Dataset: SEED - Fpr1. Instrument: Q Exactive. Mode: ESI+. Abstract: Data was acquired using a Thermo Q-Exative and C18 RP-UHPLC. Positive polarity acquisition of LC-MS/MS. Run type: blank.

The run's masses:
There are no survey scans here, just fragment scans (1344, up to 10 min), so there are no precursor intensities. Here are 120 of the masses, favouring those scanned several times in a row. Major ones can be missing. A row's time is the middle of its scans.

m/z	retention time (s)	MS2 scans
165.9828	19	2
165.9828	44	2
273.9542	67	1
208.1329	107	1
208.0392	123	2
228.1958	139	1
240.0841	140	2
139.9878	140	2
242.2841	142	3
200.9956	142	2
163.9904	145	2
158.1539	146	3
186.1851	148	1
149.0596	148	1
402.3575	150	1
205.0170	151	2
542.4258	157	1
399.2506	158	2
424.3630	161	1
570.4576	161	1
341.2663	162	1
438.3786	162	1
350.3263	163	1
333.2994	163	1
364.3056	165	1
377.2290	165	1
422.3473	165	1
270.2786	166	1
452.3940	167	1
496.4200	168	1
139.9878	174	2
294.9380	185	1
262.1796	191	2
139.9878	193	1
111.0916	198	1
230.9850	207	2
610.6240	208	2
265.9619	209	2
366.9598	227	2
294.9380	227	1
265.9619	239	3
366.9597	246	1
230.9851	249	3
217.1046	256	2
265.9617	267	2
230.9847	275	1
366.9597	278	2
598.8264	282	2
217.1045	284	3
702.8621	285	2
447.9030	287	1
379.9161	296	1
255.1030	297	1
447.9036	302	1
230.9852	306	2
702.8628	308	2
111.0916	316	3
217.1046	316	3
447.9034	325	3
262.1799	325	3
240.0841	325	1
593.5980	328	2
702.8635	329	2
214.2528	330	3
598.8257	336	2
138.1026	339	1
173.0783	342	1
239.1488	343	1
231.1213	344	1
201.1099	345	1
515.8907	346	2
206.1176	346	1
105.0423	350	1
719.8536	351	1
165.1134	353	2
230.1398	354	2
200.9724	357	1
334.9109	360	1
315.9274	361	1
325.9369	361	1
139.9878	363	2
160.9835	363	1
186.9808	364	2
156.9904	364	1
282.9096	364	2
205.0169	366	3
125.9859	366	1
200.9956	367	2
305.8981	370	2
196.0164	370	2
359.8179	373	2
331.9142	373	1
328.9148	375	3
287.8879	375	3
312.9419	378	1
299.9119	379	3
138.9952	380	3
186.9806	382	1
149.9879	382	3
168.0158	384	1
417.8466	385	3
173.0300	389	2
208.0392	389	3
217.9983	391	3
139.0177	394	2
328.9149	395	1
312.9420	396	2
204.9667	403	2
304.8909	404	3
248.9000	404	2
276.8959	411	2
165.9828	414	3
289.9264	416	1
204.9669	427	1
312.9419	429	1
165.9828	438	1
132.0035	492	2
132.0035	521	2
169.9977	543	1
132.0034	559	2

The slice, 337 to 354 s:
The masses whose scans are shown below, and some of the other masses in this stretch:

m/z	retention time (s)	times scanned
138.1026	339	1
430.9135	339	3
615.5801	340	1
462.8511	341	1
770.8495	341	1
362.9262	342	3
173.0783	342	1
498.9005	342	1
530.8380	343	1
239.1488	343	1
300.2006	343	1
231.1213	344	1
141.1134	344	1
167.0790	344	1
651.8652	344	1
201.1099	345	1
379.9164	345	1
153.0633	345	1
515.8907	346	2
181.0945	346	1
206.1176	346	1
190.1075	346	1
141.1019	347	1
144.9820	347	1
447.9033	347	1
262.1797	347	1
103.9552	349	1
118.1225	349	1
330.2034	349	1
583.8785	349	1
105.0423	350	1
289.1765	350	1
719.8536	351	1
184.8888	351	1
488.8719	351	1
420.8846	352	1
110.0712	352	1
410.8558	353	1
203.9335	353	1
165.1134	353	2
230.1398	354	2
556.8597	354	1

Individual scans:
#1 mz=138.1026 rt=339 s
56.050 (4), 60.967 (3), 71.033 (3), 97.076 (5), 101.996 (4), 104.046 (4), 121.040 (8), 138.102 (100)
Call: Tentative composition C7H12N3+.

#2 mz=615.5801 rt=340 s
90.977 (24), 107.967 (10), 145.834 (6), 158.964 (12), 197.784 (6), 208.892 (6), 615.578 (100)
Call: Reads as inorganic or metal-containing ion.

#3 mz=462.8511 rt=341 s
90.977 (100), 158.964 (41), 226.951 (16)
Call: Reads as salt cluster ion (C4H8O10Cl2Na6K+).

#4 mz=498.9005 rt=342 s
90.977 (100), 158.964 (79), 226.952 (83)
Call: Reads as salt cluster ion.

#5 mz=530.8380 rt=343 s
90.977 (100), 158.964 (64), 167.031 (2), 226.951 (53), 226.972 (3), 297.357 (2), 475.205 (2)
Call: Reads as salt cluster ion (C5H9O12Cl2Na7K+).

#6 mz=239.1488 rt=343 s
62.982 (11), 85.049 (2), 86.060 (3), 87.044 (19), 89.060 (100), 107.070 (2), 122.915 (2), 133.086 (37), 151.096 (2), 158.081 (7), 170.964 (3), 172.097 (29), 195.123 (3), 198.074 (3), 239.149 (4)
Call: [M+H]+ of C10H22O6, probably pentaethylene glycol, OCCOCCOCCOCCOCCO.
Ranked candidates for C10H22O6 [M+H]+: pentaethylene glycol, OCCOCCOCCOCCOCCO: 0.72; other: 0.28
Fragment ions: 239.149: precursor; 133.086: C6H13O3+ (piece *CCOCCOCCO); 89.060: C4H9O2+ (piece *CCOCCO); 87.044: C4H7O2+

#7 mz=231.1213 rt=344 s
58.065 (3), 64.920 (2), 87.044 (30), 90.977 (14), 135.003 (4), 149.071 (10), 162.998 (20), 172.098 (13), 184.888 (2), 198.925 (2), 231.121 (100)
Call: No annotation.

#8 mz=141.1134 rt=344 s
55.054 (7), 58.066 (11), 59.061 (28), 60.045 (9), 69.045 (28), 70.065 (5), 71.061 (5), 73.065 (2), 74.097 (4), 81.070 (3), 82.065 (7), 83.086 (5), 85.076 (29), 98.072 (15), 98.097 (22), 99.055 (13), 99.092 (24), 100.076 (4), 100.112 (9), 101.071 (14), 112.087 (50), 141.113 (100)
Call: [M+H]+ of C6H12N4, probably Methenamine, C1N2CN3CN1CN(C2)C3. Likely class: Diazinanes.
Ranked candidates for C6H12N4 [M+H]+: Methenamine, C1N2CN3CN1CN(C2)C3: 0.82; 1,3,5,7-tetrazatricyclo[5.1.1.13,5]decane, C1N2CN1CN1CN(C1)C2: 0.08; other: 0.10
Fragment ions: 141.113: precursor; 112.087: C5H10N3+; 99.092: C5H11N2+; 98.072: C4H8N3+; 85.076: C4H9N2+; 82.065: C5H8N+; 74.097: C4H12N+; 71.061: C3H7N2+; 70.065: C4H8N+; 69.045: C3H5N2+; 59.061: C2H7N2+; 58.066: C3H8N+; 55.054: C4H7+

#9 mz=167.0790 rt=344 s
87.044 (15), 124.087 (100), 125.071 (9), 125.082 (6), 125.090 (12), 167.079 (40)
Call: No confident match or formula.

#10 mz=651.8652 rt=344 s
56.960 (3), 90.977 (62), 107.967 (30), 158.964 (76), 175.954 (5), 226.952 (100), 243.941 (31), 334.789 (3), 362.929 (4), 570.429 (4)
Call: Reads as inorganic or metal-containing ion.

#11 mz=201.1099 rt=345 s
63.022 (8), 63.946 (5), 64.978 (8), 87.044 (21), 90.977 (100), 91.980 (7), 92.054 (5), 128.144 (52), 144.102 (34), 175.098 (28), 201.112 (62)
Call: Unknown.

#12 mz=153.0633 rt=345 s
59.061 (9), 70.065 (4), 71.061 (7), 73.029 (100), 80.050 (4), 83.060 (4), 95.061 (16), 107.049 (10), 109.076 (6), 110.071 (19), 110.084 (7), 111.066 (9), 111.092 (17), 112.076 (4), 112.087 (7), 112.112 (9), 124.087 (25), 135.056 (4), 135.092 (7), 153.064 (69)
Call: Unknown.

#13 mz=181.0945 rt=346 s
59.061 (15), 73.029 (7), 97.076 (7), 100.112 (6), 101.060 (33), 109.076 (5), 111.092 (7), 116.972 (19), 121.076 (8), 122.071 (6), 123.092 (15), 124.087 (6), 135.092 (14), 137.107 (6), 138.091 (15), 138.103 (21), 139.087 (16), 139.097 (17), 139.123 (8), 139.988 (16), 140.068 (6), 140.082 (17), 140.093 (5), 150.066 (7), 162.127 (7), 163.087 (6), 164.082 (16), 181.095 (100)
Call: Tentative composition C7H14N2NaO2+. The call may need more than this one scan.

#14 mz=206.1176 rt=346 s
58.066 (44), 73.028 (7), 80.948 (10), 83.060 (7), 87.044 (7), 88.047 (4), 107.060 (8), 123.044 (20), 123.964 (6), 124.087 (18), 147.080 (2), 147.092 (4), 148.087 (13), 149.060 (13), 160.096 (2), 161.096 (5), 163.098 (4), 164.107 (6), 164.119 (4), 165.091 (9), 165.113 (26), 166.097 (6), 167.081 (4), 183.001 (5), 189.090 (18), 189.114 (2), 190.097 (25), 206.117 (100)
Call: The ion is C12H16NO2+. A better scan would help confirm this.

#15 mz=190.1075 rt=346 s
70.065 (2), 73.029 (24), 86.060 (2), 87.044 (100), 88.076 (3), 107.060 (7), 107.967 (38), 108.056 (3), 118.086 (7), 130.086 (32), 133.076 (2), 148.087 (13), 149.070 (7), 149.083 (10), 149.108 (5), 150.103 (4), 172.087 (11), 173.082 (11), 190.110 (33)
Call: Mass differences fit NH3 to 173.082, C2H4O2 to 130.086.

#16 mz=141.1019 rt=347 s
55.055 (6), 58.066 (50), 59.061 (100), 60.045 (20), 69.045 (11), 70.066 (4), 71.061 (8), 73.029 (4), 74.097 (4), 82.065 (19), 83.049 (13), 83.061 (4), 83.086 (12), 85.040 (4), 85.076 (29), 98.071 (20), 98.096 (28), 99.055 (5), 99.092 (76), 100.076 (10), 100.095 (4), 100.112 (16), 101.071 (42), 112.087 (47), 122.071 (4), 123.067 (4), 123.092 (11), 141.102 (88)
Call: C7H13N2O+; most likely C7H12N2O as [M+H]+. No structure assigned.
Fragment ions: 141.102: precursor; 123.092: C7H11N2+; 101.071: C4H9N2O+; 100.076: C5H10NO+; 99.092: C5H11N2+; 99.055: C4H7N2O+; 98.096: C6H12N+; 85.076: C4H9N2+; 85.040: C3H5N2O+; 83.086: C6H11+; 83.049: C5H7O+; 82.065: C5H8N+; 71.061: C3H7N2+; 69.045: C3H5N2+; 60.045: C2H6NO+; 59.061: C2H7N2+; 58.066: C3H8N+; 55.055: C4H7+

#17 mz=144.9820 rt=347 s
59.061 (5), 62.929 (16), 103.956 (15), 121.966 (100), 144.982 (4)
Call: Reads as inorganic or metal-containing ion.

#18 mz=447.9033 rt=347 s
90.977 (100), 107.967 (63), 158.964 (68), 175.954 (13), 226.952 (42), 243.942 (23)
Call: Reads as inorganic or metal-containing ion.

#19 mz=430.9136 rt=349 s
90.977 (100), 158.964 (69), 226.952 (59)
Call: Reads as salt cluster ion.

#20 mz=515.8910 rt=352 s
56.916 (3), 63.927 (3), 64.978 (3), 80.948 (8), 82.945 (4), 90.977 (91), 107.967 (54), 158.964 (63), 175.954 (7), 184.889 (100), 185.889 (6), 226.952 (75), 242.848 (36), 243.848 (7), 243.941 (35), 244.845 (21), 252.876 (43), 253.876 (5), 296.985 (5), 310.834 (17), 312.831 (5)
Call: Reads as inorganic or metal-containing ion.

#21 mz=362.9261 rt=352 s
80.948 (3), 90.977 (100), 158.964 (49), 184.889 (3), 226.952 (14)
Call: Reads as salt cluster ion.

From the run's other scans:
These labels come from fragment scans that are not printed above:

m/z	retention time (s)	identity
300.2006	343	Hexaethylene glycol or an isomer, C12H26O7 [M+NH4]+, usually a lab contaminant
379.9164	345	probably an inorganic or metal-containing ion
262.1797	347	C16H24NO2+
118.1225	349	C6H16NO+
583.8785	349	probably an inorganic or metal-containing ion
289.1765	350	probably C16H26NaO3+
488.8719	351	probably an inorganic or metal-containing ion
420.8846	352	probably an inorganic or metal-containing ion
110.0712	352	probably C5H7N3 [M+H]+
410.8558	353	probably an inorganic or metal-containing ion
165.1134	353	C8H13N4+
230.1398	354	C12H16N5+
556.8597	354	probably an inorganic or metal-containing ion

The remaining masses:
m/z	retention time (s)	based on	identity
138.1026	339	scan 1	tentatively C7H12N3+
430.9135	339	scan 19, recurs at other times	probably a salt cluster ion (perhaps background, or a peak's tail)
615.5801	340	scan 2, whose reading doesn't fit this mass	unknown
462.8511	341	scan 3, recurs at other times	probably a salt cluster ion (perhaps background, or a peak's tail)
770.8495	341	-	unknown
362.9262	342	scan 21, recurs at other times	probably a salt cluster ion (perhaps background, or a peak's tail)
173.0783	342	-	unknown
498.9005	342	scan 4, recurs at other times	probably a salt cluster ion (perhaps background, or a peak's tail)
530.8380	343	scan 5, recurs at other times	probably a salt cluster ion (perhaps background, or a peak's tail)
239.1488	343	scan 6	likely pentaethylene glycol, C10H22O6 [M+H]+, usually a lab contaminant
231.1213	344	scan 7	unknown
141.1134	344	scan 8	likely Methenamine, C6H12N4 [M+H]+, usually a lab contaminant
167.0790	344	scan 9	unknown
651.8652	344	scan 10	probably an inorganic or metal-containing ion
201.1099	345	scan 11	unknown
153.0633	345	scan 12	unknown
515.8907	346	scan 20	probably an inorganic or metal-containing ion
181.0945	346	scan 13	tentatively C7H14N2NaO2+
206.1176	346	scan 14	probably C12H16NO2+
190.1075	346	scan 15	unknown
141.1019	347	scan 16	probably C7H12N2O [M+H]+
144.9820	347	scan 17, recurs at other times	probably an inorganic or metal-containing ion (perhaps background, or a peak's tail)
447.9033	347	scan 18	probably an inorganic or metal-containing ion
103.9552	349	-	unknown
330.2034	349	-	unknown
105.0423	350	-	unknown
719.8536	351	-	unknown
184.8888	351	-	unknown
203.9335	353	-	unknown